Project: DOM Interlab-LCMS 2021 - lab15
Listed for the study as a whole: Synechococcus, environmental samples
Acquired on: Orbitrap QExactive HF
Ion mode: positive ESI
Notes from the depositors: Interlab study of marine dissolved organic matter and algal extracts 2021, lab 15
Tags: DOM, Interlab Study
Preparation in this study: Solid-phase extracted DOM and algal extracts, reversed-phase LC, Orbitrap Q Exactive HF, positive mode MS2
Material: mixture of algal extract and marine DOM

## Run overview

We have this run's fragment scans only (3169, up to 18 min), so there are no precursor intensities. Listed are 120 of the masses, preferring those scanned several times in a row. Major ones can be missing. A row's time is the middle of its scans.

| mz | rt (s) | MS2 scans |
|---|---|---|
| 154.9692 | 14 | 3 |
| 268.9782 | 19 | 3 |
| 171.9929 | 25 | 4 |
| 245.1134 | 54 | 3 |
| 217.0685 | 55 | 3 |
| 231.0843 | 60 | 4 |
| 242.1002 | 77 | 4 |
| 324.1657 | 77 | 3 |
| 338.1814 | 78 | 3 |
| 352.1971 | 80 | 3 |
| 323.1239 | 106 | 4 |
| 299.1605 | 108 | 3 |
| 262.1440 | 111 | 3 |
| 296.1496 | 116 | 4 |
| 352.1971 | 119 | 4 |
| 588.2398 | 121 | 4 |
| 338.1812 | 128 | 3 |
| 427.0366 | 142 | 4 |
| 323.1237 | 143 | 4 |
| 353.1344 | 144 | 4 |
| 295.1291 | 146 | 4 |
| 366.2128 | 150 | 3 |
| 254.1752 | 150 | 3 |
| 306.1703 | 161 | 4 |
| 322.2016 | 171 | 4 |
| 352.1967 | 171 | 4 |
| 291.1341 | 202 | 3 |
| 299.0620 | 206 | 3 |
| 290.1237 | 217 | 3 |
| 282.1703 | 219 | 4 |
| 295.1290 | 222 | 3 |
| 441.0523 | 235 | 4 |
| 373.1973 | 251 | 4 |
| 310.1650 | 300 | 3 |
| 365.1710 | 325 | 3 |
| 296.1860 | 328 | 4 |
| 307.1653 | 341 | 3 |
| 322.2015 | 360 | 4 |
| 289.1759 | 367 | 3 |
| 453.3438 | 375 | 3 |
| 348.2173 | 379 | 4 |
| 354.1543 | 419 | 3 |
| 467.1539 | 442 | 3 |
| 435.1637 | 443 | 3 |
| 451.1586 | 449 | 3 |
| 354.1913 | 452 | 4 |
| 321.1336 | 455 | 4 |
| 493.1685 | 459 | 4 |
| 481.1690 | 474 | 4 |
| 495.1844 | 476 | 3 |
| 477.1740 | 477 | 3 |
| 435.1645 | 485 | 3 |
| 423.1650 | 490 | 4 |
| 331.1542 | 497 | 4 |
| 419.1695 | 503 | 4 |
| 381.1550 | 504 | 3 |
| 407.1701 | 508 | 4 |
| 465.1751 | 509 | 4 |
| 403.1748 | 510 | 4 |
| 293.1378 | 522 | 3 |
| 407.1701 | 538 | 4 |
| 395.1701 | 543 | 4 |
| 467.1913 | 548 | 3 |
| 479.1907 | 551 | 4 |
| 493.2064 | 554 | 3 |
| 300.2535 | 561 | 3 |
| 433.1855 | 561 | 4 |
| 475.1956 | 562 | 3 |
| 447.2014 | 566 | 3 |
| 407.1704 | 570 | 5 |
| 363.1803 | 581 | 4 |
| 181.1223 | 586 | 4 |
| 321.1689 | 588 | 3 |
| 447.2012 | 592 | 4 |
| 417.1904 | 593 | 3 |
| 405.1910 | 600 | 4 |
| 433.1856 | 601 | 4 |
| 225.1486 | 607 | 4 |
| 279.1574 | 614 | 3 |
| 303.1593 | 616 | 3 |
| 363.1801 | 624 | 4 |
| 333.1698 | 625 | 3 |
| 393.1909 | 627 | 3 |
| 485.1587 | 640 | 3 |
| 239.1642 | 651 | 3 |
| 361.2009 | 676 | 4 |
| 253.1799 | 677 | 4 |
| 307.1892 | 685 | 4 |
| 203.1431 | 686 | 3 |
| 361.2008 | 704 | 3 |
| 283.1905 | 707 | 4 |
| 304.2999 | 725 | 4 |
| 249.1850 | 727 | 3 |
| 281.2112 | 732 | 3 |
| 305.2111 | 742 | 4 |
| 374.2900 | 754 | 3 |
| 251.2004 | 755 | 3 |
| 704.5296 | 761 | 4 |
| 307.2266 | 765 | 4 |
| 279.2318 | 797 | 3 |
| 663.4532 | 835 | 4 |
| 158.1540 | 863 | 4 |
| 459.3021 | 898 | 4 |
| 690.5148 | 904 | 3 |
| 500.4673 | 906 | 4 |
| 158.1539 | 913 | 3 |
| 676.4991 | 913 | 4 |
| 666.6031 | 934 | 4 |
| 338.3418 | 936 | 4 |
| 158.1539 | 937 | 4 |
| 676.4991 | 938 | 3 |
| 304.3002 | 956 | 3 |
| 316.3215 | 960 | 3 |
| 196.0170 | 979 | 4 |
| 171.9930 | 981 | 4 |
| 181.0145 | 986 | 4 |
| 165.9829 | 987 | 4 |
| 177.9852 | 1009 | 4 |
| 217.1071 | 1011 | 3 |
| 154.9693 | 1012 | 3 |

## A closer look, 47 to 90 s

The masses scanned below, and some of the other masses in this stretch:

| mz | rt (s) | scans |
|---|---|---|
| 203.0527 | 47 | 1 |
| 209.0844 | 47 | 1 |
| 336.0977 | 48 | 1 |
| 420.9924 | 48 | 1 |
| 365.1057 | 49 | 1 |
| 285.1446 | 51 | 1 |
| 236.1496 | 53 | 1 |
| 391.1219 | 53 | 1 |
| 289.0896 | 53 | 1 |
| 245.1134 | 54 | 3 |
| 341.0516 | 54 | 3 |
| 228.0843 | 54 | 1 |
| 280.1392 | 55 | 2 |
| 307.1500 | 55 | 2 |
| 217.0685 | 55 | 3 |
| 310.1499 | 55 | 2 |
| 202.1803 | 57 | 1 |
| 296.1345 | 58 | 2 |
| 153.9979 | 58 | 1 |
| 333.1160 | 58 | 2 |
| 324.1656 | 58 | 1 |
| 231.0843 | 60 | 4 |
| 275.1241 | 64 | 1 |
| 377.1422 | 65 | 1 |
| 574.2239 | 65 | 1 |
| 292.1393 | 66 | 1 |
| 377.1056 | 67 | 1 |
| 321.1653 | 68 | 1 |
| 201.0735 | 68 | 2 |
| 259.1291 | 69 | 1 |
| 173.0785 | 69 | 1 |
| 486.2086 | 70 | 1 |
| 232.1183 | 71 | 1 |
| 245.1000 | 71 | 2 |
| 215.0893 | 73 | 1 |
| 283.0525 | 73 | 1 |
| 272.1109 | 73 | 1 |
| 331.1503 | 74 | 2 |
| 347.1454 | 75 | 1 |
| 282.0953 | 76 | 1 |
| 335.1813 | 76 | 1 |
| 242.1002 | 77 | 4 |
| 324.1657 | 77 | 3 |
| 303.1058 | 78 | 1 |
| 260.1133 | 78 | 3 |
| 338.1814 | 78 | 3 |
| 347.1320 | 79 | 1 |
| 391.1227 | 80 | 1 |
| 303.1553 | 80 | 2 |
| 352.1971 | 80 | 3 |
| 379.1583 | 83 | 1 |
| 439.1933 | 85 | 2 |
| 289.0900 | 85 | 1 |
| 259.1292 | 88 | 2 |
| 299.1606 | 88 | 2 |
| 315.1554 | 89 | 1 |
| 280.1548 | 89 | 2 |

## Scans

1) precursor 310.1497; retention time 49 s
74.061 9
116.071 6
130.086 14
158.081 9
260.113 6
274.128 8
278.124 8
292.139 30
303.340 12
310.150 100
Ion C12H24NO8+, likely [M+H]+ of C12H23NO8; structure open. (p = 0.95). Likely class: Organooxygen compounds.
Peak formulas, by exact mass: m/z 310.150 C12H24NO8+ precursor; m/z 292.139 C12H22NO7+ loss of H2O; m/z 278.124 C11H20NO7+ loss of CH4O; m/z 260.113 C11H18NO6+; m/z 158.081 C7H12NO3+; m/z 130.086 C6H12NO2+; m/z 116.071 C5H10NO2+; m/z 74.061 C3H8NO+

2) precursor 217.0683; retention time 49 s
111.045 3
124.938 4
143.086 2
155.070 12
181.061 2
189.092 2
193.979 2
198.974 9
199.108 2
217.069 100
Ion formula probably C7H14NaO6+. This spectrum alone may not be enough to confirm it.

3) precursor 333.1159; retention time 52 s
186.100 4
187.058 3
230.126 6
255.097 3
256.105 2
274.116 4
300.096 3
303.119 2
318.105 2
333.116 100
Mass differences fit C6H10O4 to 187.058. No formula scored well. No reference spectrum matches.

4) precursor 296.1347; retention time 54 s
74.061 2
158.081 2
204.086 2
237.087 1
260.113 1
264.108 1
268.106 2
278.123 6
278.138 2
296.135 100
Mass differences fit 2 H2O to 260.113. Fragments with one fitting formula: 158.081 C7H12NO3+. Tentative formulas, best first: C11H22NO8+ 0.45. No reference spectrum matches.

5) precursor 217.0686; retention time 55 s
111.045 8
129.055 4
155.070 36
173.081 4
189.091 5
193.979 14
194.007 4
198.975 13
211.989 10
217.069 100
No formula scored well. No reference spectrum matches.

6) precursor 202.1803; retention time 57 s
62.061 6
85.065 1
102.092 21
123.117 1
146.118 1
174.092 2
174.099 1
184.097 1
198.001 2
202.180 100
Likely 4-Hydroxy-1-(2-hydroxyethyl)-2,2,6,6-tetramethylpiperidine, CC1(C)CC(O)CC(C)(C)N1CCO (C11H23NO2, [M+H]+). (p = 0.78). Likely class: Piperidines.
Peak formulas, by exact mass: m/z 202.180 C11H24NO2+ precursor; m/z 146.118 C7H16NO2+ loss of C4H8; m/z 123.117 C9H15+; m/z 102.092 C5H12NO+; m/z 62.061 C2H8NO+
Chance of each structure for C11H23NO2 [M+H]+: 4-Hydroxy-1-(2-hydroxyethyl)-2,2,6,6-tetramethylpiperidine, CC1(C)CC(O)CC(C)(C)N1CCO 78%; 1-(2-hydroxyethyl)-2,2,5,6-tetramethylpiperidin-4-ol, CC1C(O)CC(C)(C)N(CCO)C1C 4%; 1-(2-hydroxyethyl)-2,2,5,5-tetramethylpiperidin-4-ol, CC1(C)CN(CCO)C(C)(C)CC1O 4%; none of these 14%

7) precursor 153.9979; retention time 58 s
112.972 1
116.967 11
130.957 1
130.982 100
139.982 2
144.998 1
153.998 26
Likely inorganic or metal-containing ion. (p = 0.80)

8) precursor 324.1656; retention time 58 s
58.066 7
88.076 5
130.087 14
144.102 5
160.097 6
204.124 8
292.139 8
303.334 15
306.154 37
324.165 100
Ion C13H26NO8+, likely [M+H]+ of C13H25NO8; structure open. A better scan would help confirm this. (p = 0.89).
Peak formulas, by exact mass: m/z 324.165 C13H26NO8+ precursor; m/z 292.139 C12H22NO7+ loss of CH4O; m/z 204.124 C9H18NO4+; m/z 160.097 C7H14NO3+; m/z 144.102 C7H14NO2+; m/z 130.087 C6H12NO2+; m/z 88.076 C4H10NO+; m/z 58.066 C3H8N+

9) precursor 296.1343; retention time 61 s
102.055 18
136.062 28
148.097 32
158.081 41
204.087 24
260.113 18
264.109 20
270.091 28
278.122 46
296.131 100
Mass differences fit CH4O to 264.109, 2 H2O to 260.113. Fragments with one fitting formula: 158.081 C7H12NO3+, 148.097 C6H14NO3+, 136.062 C5H6N5+, 102.055 C4H8NO2+. No formula scored well. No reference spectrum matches.

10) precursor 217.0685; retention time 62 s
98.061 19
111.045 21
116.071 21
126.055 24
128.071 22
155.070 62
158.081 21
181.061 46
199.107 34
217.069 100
Fragments with one fitting formula: 126.055 C6H8NO2+, 98.061 C5H8NO+. No formula scored well. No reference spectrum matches.

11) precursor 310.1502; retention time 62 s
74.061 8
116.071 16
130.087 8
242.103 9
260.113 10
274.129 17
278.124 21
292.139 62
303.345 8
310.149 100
Ion C12H24NO8+, likely [M+H]+ of C12H23NO8; structure open. (p = 0.90).
Peak formulas, by exact mass: m/z 310.149 C12H24NO8+ precursor; m/z 292.139 C12H22NO7+ loss of H2O; m/z 278.124 C11H20NO7+ loss of CH4O; m/z 274.129 C12H20NO6+ loss of 2 H2O; m/z 260.113 C11H18NO6+; m/z 242.103 C11H16NO5+; m/z 130.087 C6H12NO2+; m/z 116.071 C5H10NO2+; m/z 74.061 C3H8NO+
Chance of each structure for C12H23NO8 [M+H]+: COC1OC(CO)C(O)C(O)C1C(O)C1NCC(O)C1O 5%; COC1OC(CO)C(O)C(C(O)C2NCC(O)C2O)C1O 4%; COC1OC(CN2CC(O)C(O)C2CO)C(O)C(O)C1O 3%; none of these 88%

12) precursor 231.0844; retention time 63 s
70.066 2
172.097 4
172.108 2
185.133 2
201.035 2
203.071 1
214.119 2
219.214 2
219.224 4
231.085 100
No formula scored well. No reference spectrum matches.

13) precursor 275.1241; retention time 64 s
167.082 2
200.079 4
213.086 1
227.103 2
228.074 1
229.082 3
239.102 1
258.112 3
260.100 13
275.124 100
Ion C11H19N2O6+, likely [M+H]+ of C11H18N2O6; structure open. (p = 0.97).
Peak formulas, by exact mass: m/z 275.124 C11H19N2O6+ precursor; m/z 260.100 C10H16N2O6+•; m/z 239.102 C11H15N2O4+ loss of 2 H2O; m/z 229.082 C9H13N2O5+ loss of C2H6O; m/z 227.103 C10H15N2O4+ loss of CH4O2; m/z 200.079 C8H12N2O4+•; m/z 167.082 C8H11N2O2+

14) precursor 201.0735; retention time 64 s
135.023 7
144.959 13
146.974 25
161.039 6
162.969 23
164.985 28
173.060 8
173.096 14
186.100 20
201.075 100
Likely calcium adduct ion: CaC7H17N2S+. (p = 0.52)

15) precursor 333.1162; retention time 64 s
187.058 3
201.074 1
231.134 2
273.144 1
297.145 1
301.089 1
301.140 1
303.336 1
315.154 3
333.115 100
Mass differences fit C5H8O4 to 201.074, C6H10O4 to 187.058. No formula scored well. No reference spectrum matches.

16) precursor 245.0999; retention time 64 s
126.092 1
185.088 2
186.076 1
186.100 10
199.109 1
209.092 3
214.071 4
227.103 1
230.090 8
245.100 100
Fragments with one fitting formula: 126.092 C7H12NO+. No formula scored well. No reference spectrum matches.

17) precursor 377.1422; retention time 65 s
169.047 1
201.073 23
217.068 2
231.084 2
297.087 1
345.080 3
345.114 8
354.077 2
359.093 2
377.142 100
Ion C14H26NaO10+, likely [M+Na]+ of C14H26O10; structure open. (p = 0.95). Likely class: Organooxygen compounds.
Peak formulas, by exact mass: m/z 377.142 C14H26NaO10+ precursor; m/z 231.084 C8H16NaO6+; m/z 217.068 C7H14NaO6+; m/z 201.073 C7H14NaO5+; m/z 169.047 C6H10NaO4+

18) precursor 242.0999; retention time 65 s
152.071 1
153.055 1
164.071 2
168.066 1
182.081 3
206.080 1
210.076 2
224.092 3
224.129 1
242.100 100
Ion formula probably C9H17NNaO5+. (p = 0.70).
Peak formulas, by exact mass: m/z 242.100 C9H17NNaO5+ precursor; m/z 182.081 C9H12NO3+; m/z 168.066 C8H10NO3+; m/z 164.071 C9H10NO2+; m/z 153.055 C8H9O3+; m/z 152.071 C8H10NO2+
Chance of each structure for C9H17NO5 [M+Na]+: CC(=O)OC(C)C(NCC(C)O)C(=O)O 14%; none of these 86%

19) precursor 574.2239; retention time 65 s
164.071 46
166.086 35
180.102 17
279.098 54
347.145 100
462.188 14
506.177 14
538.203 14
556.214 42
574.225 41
Tentative formulas, best first: C24H36N3O13+ 0.47. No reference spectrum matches.

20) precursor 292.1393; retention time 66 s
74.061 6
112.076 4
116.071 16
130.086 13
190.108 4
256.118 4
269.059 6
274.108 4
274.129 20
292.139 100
Ion formula C12H22NO7+; adduct and structure open. (p = 0.99).
Peak formulas, by exact mass: m/z 292.139 C12H22NO7+ precursor; m/z 274.129 C12H20NO6+ loss of H2O; m/z 256.118 C12H18NO5+ loss of 2 H2O; m/z 190.108 C8H16NO4+; m/z 130.086 C6H12NO2+; m/z 116.071 C5H10NO2+; m/z 112.076 C6H10NO+; m/z 74.061 C3H8NO+

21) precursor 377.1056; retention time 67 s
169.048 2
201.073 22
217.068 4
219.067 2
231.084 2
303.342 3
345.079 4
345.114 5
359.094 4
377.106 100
Ion C13H22NaO11+, likely [M+Na]+ of C13H22O11; structure open. (p = 0.97).
Peak formulas, by exact mass: m/z 377.106 C13H22NaO11+ precursor; m/z 345.079 C12H18NaO10+ loss of CH4O; m/z 231.084 C8H16NaO6+; m/z 217.068 C7H14NaO6+; m/z 201.073 C7H14NaO5+; m/z 169.048 C6H10NaO4+

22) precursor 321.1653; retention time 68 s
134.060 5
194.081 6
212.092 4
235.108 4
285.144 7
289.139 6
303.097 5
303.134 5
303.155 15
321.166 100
Ion C13H25N2O7+, likely [M+H]+ of C13H24N2O7; structure open. (p = 0.84).
Peak formulas, by exact mass: m/z 321.166 C13H25N2O7+ precursor; m/z 303.155 C13H23N2O6+ loss of H2O; m/z 235.108 C12H15N2O3+; m/z 212.092 C10H14NO4+; m/z 194.081 C10H12NO3+; m/z 134.060 C8H8NO+

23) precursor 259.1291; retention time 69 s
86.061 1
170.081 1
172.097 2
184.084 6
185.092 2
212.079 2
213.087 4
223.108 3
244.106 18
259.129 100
Ion C11H19N2O5+, likely [M+H]+ of C11H18N2O5; structure open. (p = 0.99).
Peak formulas, by exact mass: m/z 259.129 C11H19N2O5+ precursor; m/z 244.106 C10H16N2O5+•; m/z 223.108 C11H15N2O3+ loss of 2 H2O; m/z 213.087 C9H13N2O4+ loss of C2H6O; m/z 212.079 C9H12N2O4+•; m/z 185.092 C8H13N2O3+ loss of C3H6O2; m/z 184.084 C8H12N2O3+•; m/z 172.097 C8H14NO3+ loss of C3H5NO2; m/z 170.081 C8H12NO3+ loss of C3H7NO2; m/z 86.061 C4H8NO+
Chance of each structure for C11H18N2O5 [M+H]+: aplysiapalythine C, CN=C1CC(O)(CO)CC(NCC(=O)O)=C1OC 29%; COC1=C(NC=C(O)CO)CC(O)(CO)CC1=N (in silico) 6%; none of these 65%

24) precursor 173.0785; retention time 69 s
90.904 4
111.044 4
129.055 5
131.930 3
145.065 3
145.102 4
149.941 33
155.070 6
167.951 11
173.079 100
Ion formula probably C6H14NaO4+.

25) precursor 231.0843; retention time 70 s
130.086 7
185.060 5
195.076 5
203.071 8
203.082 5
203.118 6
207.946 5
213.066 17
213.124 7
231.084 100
No formula scored well. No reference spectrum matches.

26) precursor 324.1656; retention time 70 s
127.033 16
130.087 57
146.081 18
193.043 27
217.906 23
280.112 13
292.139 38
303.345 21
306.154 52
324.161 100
Ion formula probably C13H26NO8+.

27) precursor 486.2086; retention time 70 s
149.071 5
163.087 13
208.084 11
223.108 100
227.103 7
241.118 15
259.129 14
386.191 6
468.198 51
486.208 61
Ion formula probably C21H32N3O10+. (p = 0.59).
Peak formulas, by exact mass: m/z 486.208 C21H32N3O10+ precursor; m/z 468.198 C21H30N3O9+ loss of H2O; m/z 259.129 C11H19N2O5+; m/z 241.118 C11H17N2O4+; m/z 227.103 C10H15N2O4+; m/z 223.108 C11H15N2O3+; m/z 208.084 C10H12N2O3+•; m/z 163.087 C9H11N2O+; m/z 149.071 C8H9N2O+

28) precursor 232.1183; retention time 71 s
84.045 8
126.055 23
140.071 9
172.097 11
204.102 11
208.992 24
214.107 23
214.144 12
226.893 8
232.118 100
Ion formula probably C10H18NO5+. This ion alone may not settle the call. (p = 0.84).
Peak formulas, by exact mass: m/z 232.118 C10H18NO5+ precursor; m/z 214.107 C10H16NO4+ loss of H2O; m/z 172.097 C8H14NO3+ loss of C2H4O2; m/z 140.071 C7H10NO2+ loss of C3H8O3; m/z 126.055 C6H8NO2+; m/z 84.045 C4H6NO+

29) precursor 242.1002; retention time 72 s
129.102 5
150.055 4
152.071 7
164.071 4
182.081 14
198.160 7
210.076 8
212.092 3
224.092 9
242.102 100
No formula scored well. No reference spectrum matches.

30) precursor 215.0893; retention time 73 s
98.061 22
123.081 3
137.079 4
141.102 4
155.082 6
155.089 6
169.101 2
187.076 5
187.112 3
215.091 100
Fragments with one fitting formula: 169.101 C13H13+, 155.082 C7H11N2O2+, 141.102 C7H13N2O+, 98.061 C5H8NO+. No formula scored well. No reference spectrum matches.

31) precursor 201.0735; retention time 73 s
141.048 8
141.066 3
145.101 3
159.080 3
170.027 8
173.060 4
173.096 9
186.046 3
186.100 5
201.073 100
Fragments with one fitting formula: 141.066 C6H9N2O2+. No formula scored well. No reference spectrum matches.

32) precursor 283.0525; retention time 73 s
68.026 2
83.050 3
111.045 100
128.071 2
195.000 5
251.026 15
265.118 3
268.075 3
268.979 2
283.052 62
Mass differences fit CH4O to 251.026. Tentative formulas, best first: C17H12ClO2+ 0.42. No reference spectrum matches.

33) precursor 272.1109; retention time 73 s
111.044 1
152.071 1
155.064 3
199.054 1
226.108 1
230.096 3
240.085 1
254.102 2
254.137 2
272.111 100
Mass differences fit H2O to 254.102, CH4O to 240.085. No formula scored well. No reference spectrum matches.

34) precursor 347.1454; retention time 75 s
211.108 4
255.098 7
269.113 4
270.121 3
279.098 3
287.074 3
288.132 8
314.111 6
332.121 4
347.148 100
Tentative formulas, best first: C14H23N2O8+ 0.77. If right, neutral C14H22N2O8, [M+H]+. If C14H23N2O8+: peaks explained: 279.098 C13H15N2O5+, 269.113 C12H17N2O5+, 255.098 C11H15N2O5+, 211.108 C10H15N2O3+. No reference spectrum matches.

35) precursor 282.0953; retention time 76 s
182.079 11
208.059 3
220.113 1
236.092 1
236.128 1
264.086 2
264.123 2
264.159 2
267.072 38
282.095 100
Ion C11H17NNaO6+, likely [M+Na]+ of C11H17NO6; structure open. (p = 0.84).
Peak formulas, by exact mass: m/z 282.095 C11H17NNaO6+ precursor; m/z 267.072 C10H14NNaO6+•; m/z 208.059 C8H11NNaO4+ loss of C3H6O2; m/z 182.079 C7H13NNaO3+

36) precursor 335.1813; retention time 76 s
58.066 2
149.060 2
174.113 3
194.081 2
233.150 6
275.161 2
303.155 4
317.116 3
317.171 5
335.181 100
Ion formula probably C14H27N2O7+. (p = 0.53).
Peak formulas, by exact mass: m/z 335.181 C14H27N2O7+ precursor; m/z 317.171 C14H25N2O6+ loss of H2O; m/z 303.155 C13H23N2O6+ loss of CH4O; m/z 275.161 C12H23N2O5+ loss of C2H4O2; m/z 233.150 C10H21N2O4+; m/z 174.113 C8H16NO3+; m/z 149.060 C9H9O2+; m/z 58.066 C3H8N+

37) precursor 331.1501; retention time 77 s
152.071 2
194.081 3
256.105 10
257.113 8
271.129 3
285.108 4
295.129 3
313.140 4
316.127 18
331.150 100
Ion formula C14H23N2O7+; adduct and structure open. (p = 1.00). Likely class: Carboxylic acids and derivatives.
Peak formulas, by exact mass: m/z 331.150 C14H23N2O7+ precursor; m/z 316.127 C13H20N2O7+•; m/z 313.140 C14H21N2O6+ loss of H2O; m/z 295.129 C14H19N2O5+ loss of 2 H2O; m/z 285.108 C12H17N2O6+ loss of C2H6O; m/z 271.129 C12H19N2O5+ loss of C2H4O2; m/z 257.113 C11H17N2O5+ loss of C3H6O2; m/z 256.105 C11H16N2O5+•; m/z 194.081 C10H12NO3+; m/z 152.071 C8H10NO2+

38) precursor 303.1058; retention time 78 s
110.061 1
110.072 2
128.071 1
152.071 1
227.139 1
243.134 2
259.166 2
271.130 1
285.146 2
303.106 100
Fragments with one fitting formula: 152.071 C8H10NO2+, 128.071 C6H10NO2+, 110.072 C5H8N3+, 110.061 C6H8NO+. No formula scored well. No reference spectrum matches.

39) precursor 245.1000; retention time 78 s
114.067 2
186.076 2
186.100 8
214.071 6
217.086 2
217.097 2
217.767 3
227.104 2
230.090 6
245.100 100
Fragments with one fitting formula: 114.067 C4H8N3O+. No formula scored well. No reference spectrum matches.

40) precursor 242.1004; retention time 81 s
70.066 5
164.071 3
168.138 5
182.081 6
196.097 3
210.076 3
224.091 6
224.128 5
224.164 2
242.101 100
Mass differences fit H2O to 224.091, CH4O to 210.076. No formula scored well. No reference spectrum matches.

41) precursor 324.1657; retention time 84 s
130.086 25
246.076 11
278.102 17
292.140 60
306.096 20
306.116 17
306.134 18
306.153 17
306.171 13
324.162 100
Ion formula probably C13H26NO8+. A better scan would help confirm this. (p = 0.77).
Peak formulas, by exact mass: m/z 292.140 C12H22NO7+ loss of CH4O; m/z 130.086 C6H12NO2+

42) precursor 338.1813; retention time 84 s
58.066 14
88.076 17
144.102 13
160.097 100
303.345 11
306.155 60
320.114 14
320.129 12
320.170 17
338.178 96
Ion C14H28NO8+, likely [M+H]+ of C14H27NO8; structure open. (p = 0.70).
Peak formulas, by exact mass: m/z 306.155 C13H24NO7+ loss of CH4O; m/z 160.097 C7H14NO3+; m/z 144.102 C7H14NO2+; m/z 88.076 C4H10NO+; m/z 58.066 C3H8N+

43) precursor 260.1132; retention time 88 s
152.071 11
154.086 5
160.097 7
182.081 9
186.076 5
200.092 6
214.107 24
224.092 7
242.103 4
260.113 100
This mass peaks at the same time as that of scan 35, and the two masses fit one molecule, C11H17NO6, as [M+Na]+ there and [M+H]+ here. That would make the ion C11H18NO6+.
Peak formulas, by exact mass: m/z 260.113 C11H18NO6+ precursor; m/z 242.103 C11H16NO5+ loss of H2O; m/z 224.092 C11H14NO4+ loss of 2 H2O; m/z 214.107 C10H16NO4+ loss of CH2O2; m/z 200.092 C9H14NO4+ loss of C2H4O2; m/z 186.076 C8H12NO4+ loss of C3H6O2; m/z 182.081 C9H12NO3+ loss of C2H6O3; m/z 160.097 C7H14NO3+; m/z 154.086 C8H12NO2+; m/z 152.071 C8H10NO2+

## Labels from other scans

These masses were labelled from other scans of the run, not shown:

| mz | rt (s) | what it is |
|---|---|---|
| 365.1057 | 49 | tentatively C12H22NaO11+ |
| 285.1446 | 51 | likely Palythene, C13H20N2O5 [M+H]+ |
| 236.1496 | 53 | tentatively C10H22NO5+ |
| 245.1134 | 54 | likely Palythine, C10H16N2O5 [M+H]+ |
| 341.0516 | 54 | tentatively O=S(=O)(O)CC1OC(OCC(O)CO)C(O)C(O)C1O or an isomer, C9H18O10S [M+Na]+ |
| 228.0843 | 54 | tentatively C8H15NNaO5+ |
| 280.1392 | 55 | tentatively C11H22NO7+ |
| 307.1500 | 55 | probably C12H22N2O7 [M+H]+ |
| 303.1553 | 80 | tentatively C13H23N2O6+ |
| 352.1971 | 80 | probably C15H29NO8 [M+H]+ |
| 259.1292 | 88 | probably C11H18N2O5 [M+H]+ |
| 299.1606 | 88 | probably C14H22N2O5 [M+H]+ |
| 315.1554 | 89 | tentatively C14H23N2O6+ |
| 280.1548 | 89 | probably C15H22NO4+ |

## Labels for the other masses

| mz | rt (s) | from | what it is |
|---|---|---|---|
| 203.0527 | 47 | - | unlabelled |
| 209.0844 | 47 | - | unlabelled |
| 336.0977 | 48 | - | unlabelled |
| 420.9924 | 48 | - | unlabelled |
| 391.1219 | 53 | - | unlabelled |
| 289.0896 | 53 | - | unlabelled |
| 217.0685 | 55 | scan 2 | tentatively C7H14NaO6+ |
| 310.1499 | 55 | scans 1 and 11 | probably C12H23NO8 [M+H]+ |
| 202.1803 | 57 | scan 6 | likely 4-Hydroxy-1-(2-hydroxyethyl)-2,2,6,6-tetramethylpiperidine, C11H23NO2 [M+H]+, usually a lab contaminant |
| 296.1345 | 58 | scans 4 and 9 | unlabelled |
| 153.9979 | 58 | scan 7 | probably an inorganic or metal-containing ion |
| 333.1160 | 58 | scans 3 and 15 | unlabelled |
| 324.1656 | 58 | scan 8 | probably C13H25NO8 [M+H]+ |
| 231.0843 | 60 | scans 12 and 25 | unlabelled |
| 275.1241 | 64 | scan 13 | probably C11H18N2O6 [M+H]+ |
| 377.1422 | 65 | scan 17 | probably C14H26O10 [M+Na]+ |
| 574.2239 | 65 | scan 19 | unlabelled |
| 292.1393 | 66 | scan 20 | C12H22NO7+ |
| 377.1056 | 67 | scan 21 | probably C13H22O11 [M+Na]+ |
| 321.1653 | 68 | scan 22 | probably C13H24N2O7 [M+H]+ |
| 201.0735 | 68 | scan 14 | probably a calcium adduct ion |
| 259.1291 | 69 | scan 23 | probably C11H18N2O5 [M+H]+ |
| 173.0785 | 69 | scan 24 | tentatively C6H14NaO4+ |
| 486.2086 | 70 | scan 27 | tentatively C21H32N3O10+ |
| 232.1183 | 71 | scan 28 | tentatively C10H18NO5+ |
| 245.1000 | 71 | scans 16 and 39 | unlabelled |
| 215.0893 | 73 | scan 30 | unlabelled |
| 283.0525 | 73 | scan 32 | unlabelled |
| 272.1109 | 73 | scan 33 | unlabelled |
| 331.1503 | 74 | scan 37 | C14H23N2O7+ |
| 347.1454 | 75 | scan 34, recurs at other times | unlabelled (perhaps background, or a peak's tail) |
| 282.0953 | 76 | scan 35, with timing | probably [M+Na]+ of the molecule that gives 260.1133 (C11H17NO6) |
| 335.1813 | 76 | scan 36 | tentatively C14H27N2O7+ |
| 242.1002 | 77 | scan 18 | tentatively C9H17NNaO5+ |
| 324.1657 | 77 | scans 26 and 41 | tentatively C13H26NO8+ |
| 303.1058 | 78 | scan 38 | unlabelled |
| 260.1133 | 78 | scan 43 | probably C11H17NO6 [M+H]+ |
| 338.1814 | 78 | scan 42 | probably C14H27NO8 [M+H]+ |
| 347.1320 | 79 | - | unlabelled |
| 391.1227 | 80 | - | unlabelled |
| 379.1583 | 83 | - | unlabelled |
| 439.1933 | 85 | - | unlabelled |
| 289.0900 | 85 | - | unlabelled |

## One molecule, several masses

- At 78 s, 2 masses probably come from one molecule, C11H17NO6: 260.1133 [M+H]+ and 282.0953 [M+Na]+.